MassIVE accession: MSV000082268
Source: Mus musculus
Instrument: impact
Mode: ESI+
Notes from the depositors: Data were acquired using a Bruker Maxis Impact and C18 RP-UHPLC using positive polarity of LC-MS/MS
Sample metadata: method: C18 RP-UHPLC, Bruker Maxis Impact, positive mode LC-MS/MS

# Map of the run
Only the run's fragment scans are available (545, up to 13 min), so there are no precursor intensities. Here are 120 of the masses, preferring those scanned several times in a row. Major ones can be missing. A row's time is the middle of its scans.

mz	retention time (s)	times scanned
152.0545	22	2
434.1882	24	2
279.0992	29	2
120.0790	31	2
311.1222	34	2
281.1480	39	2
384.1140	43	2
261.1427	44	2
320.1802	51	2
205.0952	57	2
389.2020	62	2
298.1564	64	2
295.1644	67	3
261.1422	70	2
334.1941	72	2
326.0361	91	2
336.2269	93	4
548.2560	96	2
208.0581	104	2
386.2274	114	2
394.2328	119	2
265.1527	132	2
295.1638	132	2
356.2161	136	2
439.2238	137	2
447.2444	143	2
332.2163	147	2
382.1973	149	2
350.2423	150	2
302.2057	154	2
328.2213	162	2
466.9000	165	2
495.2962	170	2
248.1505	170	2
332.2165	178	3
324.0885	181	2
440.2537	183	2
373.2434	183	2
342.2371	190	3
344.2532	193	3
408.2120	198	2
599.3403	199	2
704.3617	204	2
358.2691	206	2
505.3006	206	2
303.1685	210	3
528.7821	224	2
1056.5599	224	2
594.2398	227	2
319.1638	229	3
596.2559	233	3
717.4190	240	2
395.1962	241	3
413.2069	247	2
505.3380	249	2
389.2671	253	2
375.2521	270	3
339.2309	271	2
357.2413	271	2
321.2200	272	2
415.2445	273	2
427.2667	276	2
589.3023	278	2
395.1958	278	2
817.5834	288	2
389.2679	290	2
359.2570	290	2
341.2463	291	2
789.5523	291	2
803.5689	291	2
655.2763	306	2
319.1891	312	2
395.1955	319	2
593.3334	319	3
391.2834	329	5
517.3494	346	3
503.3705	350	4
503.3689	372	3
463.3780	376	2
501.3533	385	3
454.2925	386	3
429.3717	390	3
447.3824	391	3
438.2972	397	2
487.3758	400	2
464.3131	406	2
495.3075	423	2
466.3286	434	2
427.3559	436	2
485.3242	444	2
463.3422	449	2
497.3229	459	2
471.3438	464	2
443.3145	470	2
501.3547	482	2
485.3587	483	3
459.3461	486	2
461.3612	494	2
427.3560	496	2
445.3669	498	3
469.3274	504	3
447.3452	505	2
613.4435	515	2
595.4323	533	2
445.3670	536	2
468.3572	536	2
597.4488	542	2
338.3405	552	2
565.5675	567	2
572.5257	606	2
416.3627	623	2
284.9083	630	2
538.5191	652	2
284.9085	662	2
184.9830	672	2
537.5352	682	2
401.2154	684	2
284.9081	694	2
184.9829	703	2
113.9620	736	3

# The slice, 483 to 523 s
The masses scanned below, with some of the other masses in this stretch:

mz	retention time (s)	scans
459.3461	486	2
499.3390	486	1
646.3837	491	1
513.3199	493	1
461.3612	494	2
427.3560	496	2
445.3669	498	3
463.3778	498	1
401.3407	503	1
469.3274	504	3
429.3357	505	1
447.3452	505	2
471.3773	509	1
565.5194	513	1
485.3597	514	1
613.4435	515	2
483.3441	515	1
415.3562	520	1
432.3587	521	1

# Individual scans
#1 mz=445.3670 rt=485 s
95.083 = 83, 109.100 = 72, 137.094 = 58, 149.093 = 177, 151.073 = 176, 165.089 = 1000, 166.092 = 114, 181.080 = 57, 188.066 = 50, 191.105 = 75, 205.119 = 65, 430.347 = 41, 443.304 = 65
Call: Ion C29H49O3+, likely [M+H]+ of C29H48O3; structure open. Likely class: Prenol lipids.
Chance of each structure for C29H48O3 [M+H]+: 0.09 Cc1c(C)c2c(c(C)c1O)CCC(C)(CCCC(C)CCCC(C)CCCC(C)C=O)O2 (in silico); 0.04 Cc1c(C)c2c(c(C)c1O)CCC(C)(CCCC(C)CCCC(C)CCCC1(C)CO1)O2 (in silico); 0.03 Cc1c(C)c2c(c(C)c1O)CC(=O)C(C)(CCCC(C)CCCC(C)CCCC(C)C)O2; 0.84 none of these
Annotated peaks: m/z 205.119 C13H17O2+; m/z 191.105 C12H15O2+; m/z 165.089 C10H13O2+; m/z 151.073 C9H11O2+; m/z 149.093 C10H13O+; m/z 137.094 C9H13O+; m/z 109.100 C8H13+; m/z 95.083 C7H11+

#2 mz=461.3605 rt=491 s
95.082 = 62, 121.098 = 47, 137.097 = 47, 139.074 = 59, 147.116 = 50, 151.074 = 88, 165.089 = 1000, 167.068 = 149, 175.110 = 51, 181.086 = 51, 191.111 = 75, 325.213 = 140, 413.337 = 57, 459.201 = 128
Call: Tentative composition C29H49O4+.
Chance of each structure for C29H48O4 [M+H]+: 0.29 13'-carboxy-alpha-tocopherol, Cc1c(C)c2c(c(C)c1O)CCC(C)(CCCC(C)CCCC(C)CCCC(C)C(=O)O)O2; 0.71 none of these
Annotated peaks: m/z 413.337 C28H45O2+; m/z 175.110 C12H15O+; m/z 167.068 C9H11O3+; m/z 165.089 C10H13O2+; m/z 151.074 C9H11O2+; m/z 147.116 C11H15+; m/z 139.074 C8H11O2+; m/z 121.098 C9H13+

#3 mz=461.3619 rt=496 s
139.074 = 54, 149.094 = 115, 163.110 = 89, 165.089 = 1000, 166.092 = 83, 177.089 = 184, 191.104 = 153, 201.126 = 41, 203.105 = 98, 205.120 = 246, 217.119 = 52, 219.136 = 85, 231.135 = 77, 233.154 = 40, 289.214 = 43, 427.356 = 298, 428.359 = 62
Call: Tentative composition C29H49O4+.
Annotated peaks: m/z 289.214 C19H29O2+; m/z 231.135 C15H19O2+; m/z 219.136 C14H19O2+; m/z 217.119 C14H17O2+; m/z 205.120 C13H17O2+; m/z 203.105 C13H15O2+; m/z 201.126 C14H17O+; m/z 191.104 C12H15O2+; m/z 177.089 C11H13O2+; m/z 165.089 C10H13O2+; m/z 163.110 C11H15O+; m/z 149.094 C10H13O+; m/z 139.074 C8H11O2+

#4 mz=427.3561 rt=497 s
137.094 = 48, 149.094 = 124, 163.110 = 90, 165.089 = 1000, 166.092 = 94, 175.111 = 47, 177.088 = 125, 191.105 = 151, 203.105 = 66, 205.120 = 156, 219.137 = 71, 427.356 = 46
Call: This mass peaks at the same time as that of scan 1, and the two masses fit one molecule, C29H48O3, as [M+H]+ there and [M+H-H2O]+ here. That would make the ion C29H47O2+.
Annotated peaks: m/z 427.356 C29H47O2+ precursor; m/z 219.137 C14H19O2+; m/z 205.120 C13H17O2+; m/z 203.105 C13H15O2+; m/z 191.105 C12H15O2+; m/z 177.088 C11H13O2+; m/z 175.111 C12H15O+; m/z 165.089 C10H13O2+; m/z 163.110 C11H15O+; m/z 149.094 C10H13O+; m/z 137.094 C9H13O+

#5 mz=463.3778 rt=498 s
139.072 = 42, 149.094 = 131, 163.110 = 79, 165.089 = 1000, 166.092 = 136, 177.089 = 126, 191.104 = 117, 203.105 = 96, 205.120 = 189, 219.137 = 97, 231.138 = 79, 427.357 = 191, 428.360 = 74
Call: Ion C29H51O4+, likely [M+H]+ of C29H50O4; structure open. Likely class: Prenol lipids.
Chance of each structure for C29H50O4 [M+H]+: 0.22 Cc1c(C)c2c(c(C)c1O)CCC(C)(CCCC(C)CCCC(C)(O)CCCC(C)(C)O)O2; 0.05 Cc1c(C)c2c(c(C)c1O)CCC(C)(CCCC(C)CC(O)CC(C)CCCC(C)(C)O)O2; 0.04 CC1=C(C)C(=O)C(CCC(C)(O)CCCC(C)CCCC(C)CCCC(C)CO)=C(C)C1=O; 0.69 none of these
Annotated peaks: m/z 427.357 C29H47O2+; m/z 231.138 C15H19O2+; m/z 219.137 C14H19O2+; m/z 205.120 C13H17O2+; m/z 203.105 C13H15O2+; m/z 191.104 C12H15O2+; m/z 177.089 C11H13O2+; m/z 165.089 C10H13O2+; m/z 163.110 C11H15O+; m/z 149.094 C10H13O+

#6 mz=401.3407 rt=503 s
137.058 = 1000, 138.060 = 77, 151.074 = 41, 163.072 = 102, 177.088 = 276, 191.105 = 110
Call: The ion is C27H45O2+. Likely class: Prenol lipids. A better scan would help confirm this.
Annotated peaks: m/z 191.105 C12H15O2+; m/z 177.088 C11H13O2+; m/z 163.072 C10H11O2+; m/z 151.074 C9H11O2+; m/z 137.058 C8H9O2+

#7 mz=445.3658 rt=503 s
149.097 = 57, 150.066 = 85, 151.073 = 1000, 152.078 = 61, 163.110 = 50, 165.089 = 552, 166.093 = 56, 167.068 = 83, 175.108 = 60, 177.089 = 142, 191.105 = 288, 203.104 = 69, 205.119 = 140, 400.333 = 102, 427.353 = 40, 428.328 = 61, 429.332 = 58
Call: Appears at about the same time as scan 5, and together they fit one molecule, C29H50O4, as [M+H]+ there and [M+H-H2O]+ here. That would make the ion C29H49O3+.
Chance of each structure for C29H48O3 [M+H]+: 0.08 Cc1c(C)c2c(c(C)c1O)CC(=O)C(C)(CCCC(C)CCCC(C)CCCC(C)C)O2; 0.06 Cc1c(C)c2c(c(C)c1O)CCC(C)(CCCC(C)CCCC(C)CCCC1(C)CO1)O2 (in silico); 0.03 Cc1c(C)c2c(c(C)c1O)CCC(C)(CCCC(C)CCCC(C)CCC1OC1(C)C)O2 (in silico); 0.83 none of these
Annotated peaks: m/z 429.332 C28H45O3+; m/z 427.353 C29H47O2+; m/z 205.119 C13H17O2+; m/z 203.104 C13H15O2+; m/z 191.105 C12H15O2+; m/z 177.089 C11H13O2+; m/z 167.068 C9H11O3+; m/z 165.089 C10H13O2+; m/z 163.110 C11H15O+; m/z 151.073 C9H11O2+

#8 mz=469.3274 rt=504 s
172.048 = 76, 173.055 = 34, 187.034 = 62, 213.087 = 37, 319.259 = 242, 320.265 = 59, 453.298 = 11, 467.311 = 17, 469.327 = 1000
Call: Tentative composition C28H46NaO4+. Another ion of the same compound would help confirm this.
Annotated peaks: m/z 469.327 C28H46NaO4+ precursor; m/z 187.034 C9H8NaO3+; m/z 173.055 C9H10NaO2+

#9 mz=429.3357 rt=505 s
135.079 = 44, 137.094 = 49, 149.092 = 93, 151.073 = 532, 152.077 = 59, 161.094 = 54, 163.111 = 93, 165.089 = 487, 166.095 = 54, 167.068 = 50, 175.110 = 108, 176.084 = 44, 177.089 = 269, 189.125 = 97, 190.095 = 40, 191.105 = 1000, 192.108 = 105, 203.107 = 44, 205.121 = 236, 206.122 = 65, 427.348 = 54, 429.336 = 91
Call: The ion is C28H45O3+.
Chance of each structure: 0.14 13'-Carboxy-gamma-tocopherol, Cc1c(O)cc2c(c1C)OC(C)(CCCC(C)CCCC(C)CCCC(C)C(=O)O)CC2 as [M+H-H2O]+; 0.05 CC(C)=CCCC(C)=CCCC(C)=CCCC(C)(O)CCc1cc(O)c(C)c(C)c1O as [M+H]+; 0.04 CC(C)=CCCC(C)=CCCC(C)=CCCC(C)(O)CCc1c(C)c(O)cc(C)c1O as [M+H]+; 0.77 none of these
Annotated peaks: m/z 429.336 C28H45O3+ precursor; m/z 205.121 C13H17O2+; m/z 191.105 C12H15O2+; m/z 189.125 C13H17O+; m/z 177.089 C11H13O2+; m/z 175.110 C12H15O+; m/z 167.068 C9H11O3+; m/z 165.089 C10H13O2+; m/z 163.111 C11H15O+; m/z 161.094 C11H13O+; m/z 151.073 C9H11O2+; m/z 137.094 C9H13O+; m/z 135.079 C9H11O+

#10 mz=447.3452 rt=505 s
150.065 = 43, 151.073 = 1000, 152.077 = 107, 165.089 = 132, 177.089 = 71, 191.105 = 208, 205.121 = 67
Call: The ion is C28H47O4+.
Annotated peaks: m/z 205.121 C13H17O2+; m/z 191.105 C12H15O2+; m/z 177.089 C11H13O2+; m/z 165.089 C10H13O2+; m/z 151.073 C9H11O2+

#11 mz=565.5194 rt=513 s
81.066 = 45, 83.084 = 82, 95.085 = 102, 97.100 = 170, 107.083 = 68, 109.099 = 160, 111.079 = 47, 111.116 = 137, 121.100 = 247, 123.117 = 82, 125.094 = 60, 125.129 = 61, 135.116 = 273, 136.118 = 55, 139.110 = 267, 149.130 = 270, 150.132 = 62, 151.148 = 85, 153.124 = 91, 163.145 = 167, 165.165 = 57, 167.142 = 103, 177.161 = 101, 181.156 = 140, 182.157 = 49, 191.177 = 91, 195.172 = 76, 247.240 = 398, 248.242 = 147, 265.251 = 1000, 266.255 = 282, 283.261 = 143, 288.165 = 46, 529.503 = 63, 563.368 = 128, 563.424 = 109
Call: The ion is C36H69O4+.
Annotated peaks: m/z 283.261 C18H35O2+; m/z 265.251 C18H33O+; m/z 247.240 C18H31+; m/z 195.172 C13H23O+; m/z 191.177 C14H23+; m/z 181.156 C12H21O+; m/z 177.161 C13H21+; m/z 167.142 C11H19O+; m/z 163.145 C12H19+; m/z 153.124 C10H17O+; m/z 151.148 C11H19+; m/z 149.130 C11H17+; m/z 139.110 C9H15O+; m/z 135.116 C10H15+; m/z 125.094 C8H13O+; m/z 123.117 C9H15+; m/z 121.100 C9H13+; m/z 111.116 C8H15+; m/z 111.079 C7H11O+; m/z 109.099 C8H13+; m/z 107.083 C8H11+; m/z 97.100 C7H13+; m/z 95.085 C7H11+; m/z 83.084 C6H11+

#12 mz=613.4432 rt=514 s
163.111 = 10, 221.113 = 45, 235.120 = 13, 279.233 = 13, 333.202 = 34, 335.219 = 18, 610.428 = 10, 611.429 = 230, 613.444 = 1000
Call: Tentative composition C38H61O6+.

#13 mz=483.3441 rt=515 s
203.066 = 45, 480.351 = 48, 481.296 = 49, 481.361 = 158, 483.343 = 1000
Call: Tentative composition C29H48NaO4+. Another ion of the same compound would help confirm this.

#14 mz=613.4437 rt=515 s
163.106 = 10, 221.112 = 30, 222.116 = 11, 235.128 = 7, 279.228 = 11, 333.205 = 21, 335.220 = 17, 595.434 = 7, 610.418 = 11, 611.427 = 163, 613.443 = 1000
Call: Tentative composition C36H62NaO6+. A better scan would help confirm this.

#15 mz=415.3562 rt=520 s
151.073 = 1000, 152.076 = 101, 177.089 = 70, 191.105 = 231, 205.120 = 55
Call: Ion C28H47O2+, likely [M+H]+ of C28H46O2; structure open. Likely class: Prenol lipids.
Chance of each structure for C28H46O2 [M+H]+: 0.19 CC(C)=CCCC(C)CCCC(C)CCCC1(C)CCc2cc(O)c(C)c(C)c2O1; 0.13 CC(C)=CCCC(C)CCCC(C)CCCC1(C)CCc2c(C)c(O)cc(C)c2O1; 0.68 none of these
Annotated peaks: m/z 205.120 C13H17O2+; m/z 191.105 C12H15O2+; m/z 177.089 C11H13O2+; m/z 151.073 C9H11O2+

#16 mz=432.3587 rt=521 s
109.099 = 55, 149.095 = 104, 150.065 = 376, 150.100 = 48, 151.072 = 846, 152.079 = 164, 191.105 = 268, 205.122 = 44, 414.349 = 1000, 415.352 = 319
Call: Candidate ion formulas, none certain: C24H51NO3P+ 0.13.

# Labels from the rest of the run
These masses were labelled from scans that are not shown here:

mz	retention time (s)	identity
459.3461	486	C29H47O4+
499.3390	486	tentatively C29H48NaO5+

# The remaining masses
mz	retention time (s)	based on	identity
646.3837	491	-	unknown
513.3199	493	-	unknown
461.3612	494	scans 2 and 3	tentatively C29H49O4+
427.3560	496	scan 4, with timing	probably [M+H-2H2O]+ of the molecule that gives 463.3778 (C29H50O4)
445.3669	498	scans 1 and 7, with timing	probably [M+H-H2O]+ of the molecule that gives 463.3778 (C29H50O4)
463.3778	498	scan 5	probably C29H50O4 [M+H]+
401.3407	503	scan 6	probably C27H45O2+
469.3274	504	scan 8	tentatively C28H46NaO4+
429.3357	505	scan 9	C28H45O3+
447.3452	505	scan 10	C28H47O4+
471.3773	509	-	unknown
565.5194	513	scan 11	C36H69O4+
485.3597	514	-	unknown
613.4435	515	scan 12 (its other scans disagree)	tentatively C38H61O6+
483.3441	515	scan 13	tentatively C29H48NaO4+
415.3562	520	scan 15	probably C28H46O2 [M+H]+
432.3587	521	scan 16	unknown

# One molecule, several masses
- At 498 s, 3 masses probably come from one molecule, C29H50O4: 463.3778 [M+H]+, 445.3669 [M+H-H2O]+ and 427.3560 [M+H-2H2O]+.